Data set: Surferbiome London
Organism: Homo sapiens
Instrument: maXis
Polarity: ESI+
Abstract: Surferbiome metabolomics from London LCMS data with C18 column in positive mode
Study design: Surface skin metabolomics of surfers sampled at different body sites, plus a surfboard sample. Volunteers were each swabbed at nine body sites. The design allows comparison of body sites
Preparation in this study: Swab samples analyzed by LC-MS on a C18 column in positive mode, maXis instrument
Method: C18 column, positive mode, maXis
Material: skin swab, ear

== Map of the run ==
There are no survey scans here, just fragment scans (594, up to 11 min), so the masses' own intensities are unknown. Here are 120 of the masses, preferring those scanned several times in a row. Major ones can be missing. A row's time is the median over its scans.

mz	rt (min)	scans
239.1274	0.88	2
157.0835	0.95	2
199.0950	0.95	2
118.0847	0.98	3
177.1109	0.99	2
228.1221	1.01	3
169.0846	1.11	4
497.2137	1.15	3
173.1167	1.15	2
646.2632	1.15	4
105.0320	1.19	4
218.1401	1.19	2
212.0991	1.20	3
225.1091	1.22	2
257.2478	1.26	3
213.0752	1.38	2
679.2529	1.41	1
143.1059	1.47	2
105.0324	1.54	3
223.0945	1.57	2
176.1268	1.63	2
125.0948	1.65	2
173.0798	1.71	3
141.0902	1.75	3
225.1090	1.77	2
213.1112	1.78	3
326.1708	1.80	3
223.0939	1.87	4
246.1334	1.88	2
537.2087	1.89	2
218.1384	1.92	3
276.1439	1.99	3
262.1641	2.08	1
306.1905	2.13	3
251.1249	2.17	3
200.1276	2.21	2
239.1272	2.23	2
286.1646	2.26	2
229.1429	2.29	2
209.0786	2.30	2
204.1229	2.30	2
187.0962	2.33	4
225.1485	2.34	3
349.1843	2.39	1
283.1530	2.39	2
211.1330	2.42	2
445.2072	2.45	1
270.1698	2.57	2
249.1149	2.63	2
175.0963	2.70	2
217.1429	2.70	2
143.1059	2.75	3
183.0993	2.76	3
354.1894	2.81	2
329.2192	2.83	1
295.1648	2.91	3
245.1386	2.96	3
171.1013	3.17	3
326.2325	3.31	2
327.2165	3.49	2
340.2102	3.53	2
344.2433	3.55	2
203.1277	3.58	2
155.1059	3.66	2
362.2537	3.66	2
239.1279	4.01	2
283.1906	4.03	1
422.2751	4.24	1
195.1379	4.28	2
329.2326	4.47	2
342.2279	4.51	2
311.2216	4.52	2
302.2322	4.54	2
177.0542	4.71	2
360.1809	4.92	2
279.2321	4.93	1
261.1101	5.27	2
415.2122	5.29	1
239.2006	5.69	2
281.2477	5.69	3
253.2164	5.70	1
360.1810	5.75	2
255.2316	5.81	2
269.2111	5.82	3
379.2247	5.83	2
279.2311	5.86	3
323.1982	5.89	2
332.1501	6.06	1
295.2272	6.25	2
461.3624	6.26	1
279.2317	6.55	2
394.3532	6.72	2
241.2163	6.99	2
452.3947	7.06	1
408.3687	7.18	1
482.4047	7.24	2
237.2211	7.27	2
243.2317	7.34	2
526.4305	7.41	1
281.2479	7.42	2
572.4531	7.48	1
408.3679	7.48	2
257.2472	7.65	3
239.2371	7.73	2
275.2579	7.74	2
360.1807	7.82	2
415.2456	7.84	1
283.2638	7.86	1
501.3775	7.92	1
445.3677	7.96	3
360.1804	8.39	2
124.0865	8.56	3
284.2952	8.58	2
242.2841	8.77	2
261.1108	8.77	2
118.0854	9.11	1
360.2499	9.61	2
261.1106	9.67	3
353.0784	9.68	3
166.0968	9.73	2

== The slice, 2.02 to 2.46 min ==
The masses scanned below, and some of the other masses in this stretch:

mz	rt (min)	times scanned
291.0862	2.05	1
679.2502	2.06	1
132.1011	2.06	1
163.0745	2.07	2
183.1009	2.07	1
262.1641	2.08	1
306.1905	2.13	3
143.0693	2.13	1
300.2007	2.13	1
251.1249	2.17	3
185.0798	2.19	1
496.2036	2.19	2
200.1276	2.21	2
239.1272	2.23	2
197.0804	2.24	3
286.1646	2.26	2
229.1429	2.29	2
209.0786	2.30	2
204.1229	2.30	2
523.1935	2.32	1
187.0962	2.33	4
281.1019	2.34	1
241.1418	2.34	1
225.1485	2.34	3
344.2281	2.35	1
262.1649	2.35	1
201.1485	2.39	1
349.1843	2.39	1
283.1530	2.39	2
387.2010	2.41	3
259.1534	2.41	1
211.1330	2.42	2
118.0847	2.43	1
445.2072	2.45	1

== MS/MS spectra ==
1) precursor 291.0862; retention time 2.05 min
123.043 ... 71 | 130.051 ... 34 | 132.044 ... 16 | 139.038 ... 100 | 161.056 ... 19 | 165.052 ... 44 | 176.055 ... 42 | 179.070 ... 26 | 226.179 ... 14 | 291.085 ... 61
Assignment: [M+H]+ of C15H14O6; a weak lead is epicatechin, Oc1cc(O)c2c(c1)OC(c1ccc(O)c(O)c1)C(O)C2 or something close to it. Some main peaks are unassigned, so the spectrum may be mixed.

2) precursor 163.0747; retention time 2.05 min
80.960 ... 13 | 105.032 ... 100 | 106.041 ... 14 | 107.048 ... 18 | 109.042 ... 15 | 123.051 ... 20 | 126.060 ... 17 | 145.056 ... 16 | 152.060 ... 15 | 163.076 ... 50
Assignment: Best ion formula, uncertain: C10H11O2+. A better scan would help confirm this. Some main peaks are unassigned, so the spectrum may be mixed.

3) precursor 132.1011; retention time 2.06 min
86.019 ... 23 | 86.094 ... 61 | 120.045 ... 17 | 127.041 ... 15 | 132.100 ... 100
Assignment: The ion is C6H14NO2+. A better scan would help confirm this.

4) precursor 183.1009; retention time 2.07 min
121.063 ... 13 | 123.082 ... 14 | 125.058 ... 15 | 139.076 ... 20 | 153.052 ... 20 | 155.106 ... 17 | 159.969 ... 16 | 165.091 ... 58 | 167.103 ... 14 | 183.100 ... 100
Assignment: Best ion formula, uncertain: C10H15O3+.

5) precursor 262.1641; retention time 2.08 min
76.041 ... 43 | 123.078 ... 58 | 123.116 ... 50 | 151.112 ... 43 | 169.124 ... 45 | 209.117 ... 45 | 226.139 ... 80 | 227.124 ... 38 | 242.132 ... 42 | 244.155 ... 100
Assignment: Best ion formula, uncertain: C12H24NO5+. A better scan would help confirm this. Some main peaks are unassigned, so the spectrum may be mixed.

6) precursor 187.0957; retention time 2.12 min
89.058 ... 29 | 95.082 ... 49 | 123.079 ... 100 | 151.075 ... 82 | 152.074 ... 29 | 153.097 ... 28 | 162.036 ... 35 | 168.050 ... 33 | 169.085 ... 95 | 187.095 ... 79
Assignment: The ion is C9H15O4+. A better scan would help confirm this.

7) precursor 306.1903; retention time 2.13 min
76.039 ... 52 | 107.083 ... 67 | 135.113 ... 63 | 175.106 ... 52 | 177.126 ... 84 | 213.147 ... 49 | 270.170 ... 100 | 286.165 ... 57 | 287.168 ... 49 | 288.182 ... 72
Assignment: Best ion formula, uncertain: C14H28NO6+. This spectrum alone may not be enough to confirm it.

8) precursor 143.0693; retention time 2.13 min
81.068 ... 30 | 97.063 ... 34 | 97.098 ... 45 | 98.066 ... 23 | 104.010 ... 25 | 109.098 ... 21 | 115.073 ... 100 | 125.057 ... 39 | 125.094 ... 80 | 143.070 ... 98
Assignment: Precursor loses H2O to 125.057, CO to 115.073, CH2O2 to 97.063.

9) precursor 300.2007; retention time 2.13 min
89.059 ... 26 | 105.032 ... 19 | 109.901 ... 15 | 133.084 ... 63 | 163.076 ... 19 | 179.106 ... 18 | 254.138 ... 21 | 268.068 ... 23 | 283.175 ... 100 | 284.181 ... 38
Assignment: Best ion formula, uncertain: C12H30NO7+. A better scan would help confirm this. Some main peaks are unassigned, so the spectrum may be mixed.

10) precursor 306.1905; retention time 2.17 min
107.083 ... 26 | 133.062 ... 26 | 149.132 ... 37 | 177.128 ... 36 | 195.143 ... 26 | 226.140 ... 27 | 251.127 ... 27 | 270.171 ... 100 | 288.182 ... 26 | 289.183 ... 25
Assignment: No confident match or formula.

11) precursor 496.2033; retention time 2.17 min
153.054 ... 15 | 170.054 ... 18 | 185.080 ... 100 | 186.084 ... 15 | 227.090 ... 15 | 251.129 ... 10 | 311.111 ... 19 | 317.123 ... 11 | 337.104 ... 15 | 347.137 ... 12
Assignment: C20H34NO13+; most likely C20H30O13 as [M+NH4]+. No structure assigned. (p = 0.98).
Chance of each structure for C20H30O13 [M+NH4]+: COc1cc(OC2OC(COC3OCC(O)C(O)C3O)C(O)C(O)C2O)cc(OC)c1OC, p=10%; COc1cc(OC2OC(COC3OC(CO)C(O)C3O)C(O)C(O)C2O)cc(OC)c1OC, p=8%; Kelampayoside A, COc1cc(OC2OC(COC3OCC(O)(CO)C3O)C(O)C(O)C2O)cc(OC)c1OC, p=3%; not listed, p=79%
Peaks: 347.137 C18H21NO6+•; 317.123 C14H21O8+; 251.129 C17H17NO+•; 227.090 C11H15O5+; 185.080 C9H13O4+; 153.054 C8H9O3+

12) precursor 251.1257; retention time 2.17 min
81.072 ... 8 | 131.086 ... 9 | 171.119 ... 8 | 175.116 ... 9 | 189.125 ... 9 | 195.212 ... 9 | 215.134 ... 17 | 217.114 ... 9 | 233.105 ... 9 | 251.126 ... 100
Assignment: Best ion formula, uncertain: C12H20NaO4+. Another ion of the same compound would help confirm this.

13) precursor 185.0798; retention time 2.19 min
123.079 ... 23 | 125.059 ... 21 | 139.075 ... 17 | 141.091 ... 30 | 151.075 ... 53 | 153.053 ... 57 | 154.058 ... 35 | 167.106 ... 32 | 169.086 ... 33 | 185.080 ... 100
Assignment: The ion is C9H13O4+. A better scan would help confirm this.

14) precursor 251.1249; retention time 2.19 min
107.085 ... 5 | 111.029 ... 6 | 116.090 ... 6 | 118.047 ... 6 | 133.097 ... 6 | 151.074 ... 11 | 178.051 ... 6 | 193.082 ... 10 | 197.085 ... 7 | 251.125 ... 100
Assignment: Best ion formula, uncertain: C12H20NaO4+. Another ion of the same compound would help confirm this.

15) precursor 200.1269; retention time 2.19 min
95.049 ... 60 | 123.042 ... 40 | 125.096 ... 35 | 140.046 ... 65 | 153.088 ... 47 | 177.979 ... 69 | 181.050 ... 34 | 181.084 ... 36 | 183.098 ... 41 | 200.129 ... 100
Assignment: Small ions: 95.049 C6H7O+.

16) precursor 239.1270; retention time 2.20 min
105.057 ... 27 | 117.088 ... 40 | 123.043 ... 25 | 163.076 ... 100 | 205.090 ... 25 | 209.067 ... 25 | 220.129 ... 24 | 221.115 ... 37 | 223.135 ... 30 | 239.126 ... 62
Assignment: Best ion formula, uncertain: C13H19O4+. A better scan would help confirm this. Some main peaks are unassigned, so the spectrum may be mixed.

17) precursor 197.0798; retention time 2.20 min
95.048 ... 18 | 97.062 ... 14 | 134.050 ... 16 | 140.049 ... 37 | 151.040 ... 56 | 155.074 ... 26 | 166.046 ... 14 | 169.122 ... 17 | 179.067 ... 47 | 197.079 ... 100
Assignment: Best ion formula, uncertain: C10H13O4+. A better scan would help confirm this.

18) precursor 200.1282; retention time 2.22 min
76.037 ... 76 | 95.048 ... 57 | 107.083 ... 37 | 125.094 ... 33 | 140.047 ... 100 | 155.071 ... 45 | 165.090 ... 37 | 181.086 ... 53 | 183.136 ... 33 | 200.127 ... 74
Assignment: The ion is C10H18NO3+. Some main peaks are unassigned, so the spectrum may be mixed.

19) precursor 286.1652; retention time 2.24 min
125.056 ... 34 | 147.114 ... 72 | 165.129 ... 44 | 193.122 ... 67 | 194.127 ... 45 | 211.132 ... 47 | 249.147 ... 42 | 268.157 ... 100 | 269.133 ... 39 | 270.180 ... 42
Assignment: Best ion formula, uncertain: C14H24NO5+. Some main peaks are unassigned, so the spectrum may be mixed.

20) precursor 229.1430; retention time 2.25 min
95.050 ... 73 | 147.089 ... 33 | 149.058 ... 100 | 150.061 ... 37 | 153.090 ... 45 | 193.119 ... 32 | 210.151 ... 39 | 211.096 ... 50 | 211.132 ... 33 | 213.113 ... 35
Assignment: The ion is C12H21O4+. A better scan would help confirm this. Some main peaks are unassigned, so the spectrum may be mixed.

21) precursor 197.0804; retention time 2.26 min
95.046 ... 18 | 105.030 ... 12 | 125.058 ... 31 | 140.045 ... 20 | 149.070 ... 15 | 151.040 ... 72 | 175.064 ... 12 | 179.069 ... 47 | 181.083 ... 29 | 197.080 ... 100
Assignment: Best ion formula, uncertain: C10H13O4+.

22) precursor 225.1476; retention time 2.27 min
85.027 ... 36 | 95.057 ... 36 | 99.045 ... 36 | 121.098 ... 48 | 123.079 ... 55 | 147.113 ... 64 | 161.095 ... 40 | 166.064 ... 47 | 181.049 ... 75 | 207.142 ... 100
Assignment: Unassigned.

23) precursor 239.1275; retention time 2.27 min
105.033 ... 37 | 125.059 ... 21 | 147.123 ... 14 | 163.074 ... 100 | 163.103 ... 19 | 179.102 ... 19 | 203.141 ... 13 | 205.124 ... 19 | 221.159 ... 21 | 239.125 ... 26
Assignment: C13H19O4+; most likely C13H18O4 as [M+H]+. No structure assigned.

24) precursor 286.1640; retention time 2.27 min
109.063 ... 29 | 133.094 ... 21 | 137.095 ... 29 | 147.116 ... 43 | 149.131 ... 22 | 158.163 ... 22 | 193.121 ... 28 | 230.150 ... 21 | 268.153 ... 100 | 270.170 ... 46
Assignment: Candidate ion formulas, none certain: C14H24NO5+, score 0.81. The first would be C14H23NO5 as [M+H]+. Under C14H24NO5+: assigned product ions: 268.153 C14H22NO4+, 193.121 C12H17O2+, 149.131 C11H17+, 147.116 C11H15+, 137.095 C9H13O+. Precursor loses H2O to 268.153.

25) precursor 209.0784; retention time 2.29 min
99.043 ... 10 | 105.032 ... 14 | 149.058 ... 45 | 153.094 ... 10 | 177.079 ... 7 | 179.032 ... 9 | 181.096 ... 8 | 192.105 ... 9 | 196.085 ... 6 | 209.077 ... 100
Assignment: Best ion formula, uncertain: C9H14NaO4+.

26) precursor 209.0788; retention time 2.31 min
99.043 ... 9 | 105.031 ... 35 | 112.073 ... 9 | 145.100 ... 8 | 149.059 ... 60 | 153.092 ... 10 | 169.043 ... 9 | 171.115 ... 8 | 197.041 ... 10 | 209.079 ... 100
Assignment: Best ion formula, uncertain: C9H14NaO4+.

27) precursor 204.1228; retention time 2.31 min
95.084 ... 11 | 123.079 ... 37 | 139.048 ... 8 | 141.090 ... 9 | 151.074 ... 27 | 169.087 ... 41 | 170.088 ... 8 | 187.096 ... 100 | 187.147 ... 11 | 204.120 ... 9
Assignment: C9H18NO4+; most likely C9H14O4 as [M+NH4]+. No structure assigned. A better scan would help confirm this. (p = 0.92).
Peaks: 204.120 precursor; 187.096 C9H15O4+; 151.074 C9H11O2+; 141.090 C8H13O2+

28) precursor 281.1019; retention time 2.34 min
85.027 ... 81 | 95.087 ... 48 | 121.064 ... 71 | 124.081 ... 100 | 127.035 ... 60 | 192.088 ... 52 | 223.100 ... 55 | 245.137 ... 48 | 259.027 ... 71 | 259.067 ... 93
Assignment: Best ion formula, uncertain: C14H17O6+. A better scan would help confirm this. Some main peaks are unassigned, so the spectrum may be mixed.

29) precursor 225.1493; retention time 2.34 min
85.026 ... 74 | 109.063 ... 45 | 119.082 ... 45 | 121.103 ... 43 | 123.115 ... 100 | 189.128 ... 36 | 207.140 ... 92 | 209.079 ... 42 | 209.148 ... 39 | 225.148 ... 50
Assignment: Best ion formula, uncertain: C13H21O3+. Some main peaks are unassigned, so the spectrum may be mixed.

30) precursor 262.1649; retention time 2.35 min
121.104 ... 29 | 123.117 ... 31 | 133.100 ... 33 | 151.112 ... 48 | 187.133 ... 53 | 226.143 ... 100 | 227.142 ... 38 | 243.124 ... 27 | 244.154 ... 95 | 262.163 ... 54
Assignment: The ion is C12H24NO5+.

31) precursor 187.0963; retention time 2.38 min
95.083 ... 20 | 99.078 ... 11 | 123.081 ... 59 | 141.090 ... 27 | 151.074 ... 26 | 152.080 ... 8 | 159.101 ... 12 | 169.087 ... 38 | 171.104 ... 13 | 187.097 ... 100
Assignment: Comes out with scan 27, and together they fit one molecule, C9H14O4, as [M+NH4]+ there and [M+H]+ here. That would make the ion C9H15O4+.

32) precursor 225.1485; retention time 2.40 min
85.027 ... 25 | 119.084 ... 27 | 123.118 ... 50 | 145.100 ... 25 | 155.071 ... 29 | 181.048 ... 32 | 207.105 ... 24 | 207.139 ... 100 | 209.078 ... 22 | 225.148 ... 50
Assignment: Best ion formula, uncertain: C13H21O3+. Some main peaks are unassigned, so the spectrum may be mixed.

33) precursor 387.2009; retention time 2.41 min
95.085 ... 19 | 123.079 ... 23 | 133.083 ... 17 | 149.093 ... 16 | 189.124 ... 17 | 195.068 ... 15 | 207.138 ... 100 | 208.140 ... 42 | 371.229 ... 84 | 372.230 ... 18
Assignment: Best ion formula, uncertain: C19H31O8+. Some main peaks are unassigned, so the spectrum may be mixed.

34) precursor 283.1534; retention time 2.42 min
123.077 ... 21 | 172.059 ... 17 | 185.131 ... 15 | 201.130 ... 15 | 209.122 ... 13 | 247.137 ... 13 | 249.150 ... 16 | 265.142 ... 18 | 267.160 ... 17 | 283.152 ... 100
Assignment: Best ion formula, uncertain: C15H23O5+.

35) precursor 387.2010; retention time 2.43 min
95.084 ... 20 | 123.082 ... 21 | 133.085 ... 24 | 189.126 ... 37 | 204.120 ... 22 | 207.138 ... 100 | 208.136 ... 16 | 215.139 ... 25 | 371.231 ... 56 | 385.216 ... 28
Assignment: C19H31O8+; most likely C19H30O8 as [M+H]+. No structure assigned. Some main peaks are unassigned, so the spectrum may be mixed.

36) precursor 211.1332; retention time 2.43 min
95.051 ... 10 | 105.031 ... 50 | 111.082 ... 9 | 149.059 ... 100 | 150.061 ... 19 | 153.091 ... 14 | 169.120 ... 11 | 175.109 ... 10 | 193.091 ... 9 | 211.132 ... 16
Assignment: Best ion formula, uncertain: C12H19O3+. (p = 0.84).
Peaks: 211.132 precursor; 153.091 C9H13O2+; 149.059 C9H9O2+

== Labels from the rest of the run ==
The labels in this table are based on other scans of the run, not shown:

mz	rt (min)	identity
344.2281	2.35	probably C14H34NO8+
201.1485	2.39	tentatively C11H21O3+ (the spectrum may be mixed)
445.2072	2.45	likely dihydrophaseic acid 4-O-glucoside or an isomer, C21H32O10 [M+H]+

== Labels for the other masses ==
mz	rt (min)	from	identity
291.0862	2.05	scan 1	tentatively epicatechin or an isomer, C15H14O6 [M+H]+ (the spectrum may be mixed)
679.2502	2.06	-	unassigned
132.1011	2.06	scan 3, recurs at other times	probably C6H14NO2+ (perhaps background, or a peak's tail)
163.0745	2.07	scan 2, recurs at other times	tentatively C10H11O2+ (the spectrum may be mixed) (perhaps background, or a peak's tail)
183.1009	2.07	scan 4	tentatively C10H15O3+
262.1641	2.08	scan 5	tentatively C12H24NO5+ (the spectrum may be mixed)
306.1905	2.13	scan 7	tentatively C14H28NO6+
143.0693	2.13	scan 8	unassigned
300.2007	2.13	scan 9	tentatively C12H30NO7+ (the spectrum may be mixed)
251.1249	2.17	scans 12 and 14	tentatively C12H20NaO4+
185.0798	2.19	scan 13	probably C9H13O4+
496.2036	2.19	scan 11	probably C20H30O13 [M+NH4]+
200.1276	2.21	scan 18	probably C10H18NO3+ (the spectrum may be mixed)
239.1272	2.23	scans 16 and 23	probably C13H18O4 [M+H]+
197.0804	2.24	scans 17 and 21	tentatively C10H13O4+
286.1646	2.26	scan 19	tentatively C14H24NO5+ (the spectrum may be mixed)
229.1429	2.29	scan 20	probably C12H21O4+ (the spectrum may be mixed)
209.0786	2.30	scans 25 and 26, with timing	probably [M+Na]+ of the molecule that gives 187.0962 (C9H14O4)
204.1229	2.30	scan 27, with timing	probably [M+NH4]+ of the molecule that gives 187.0962 (C9H14O4)
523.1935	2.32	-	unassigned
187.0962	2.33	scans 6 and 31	probably C9H14O4 [M+H]+
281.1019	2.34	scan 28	tentatively C14H17O6+ (the spectrum may be mixed)
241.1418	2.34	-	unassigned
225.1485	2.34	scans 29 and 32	tentatively C13H21O3+ (the spectrum may be mixed)
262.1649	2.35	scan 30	probably C12H24NO5+
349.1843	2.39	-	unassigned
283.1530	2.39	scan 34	tentatively C15H23O5+
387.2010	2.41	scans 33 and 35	probably C19H30O8 [M+H]+ (the spectrum may be mixed)
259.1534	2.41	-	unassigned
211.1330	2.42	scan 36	tentatively C12H19O3+
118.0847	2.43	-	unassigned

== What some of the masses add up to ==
- At 2.33 min, 3 masses probably come from one molecule, C9H14O4: 187.0962 [M+H]+, 209.0786 [M+Na]+ and 204.1229 [M+NH4]+.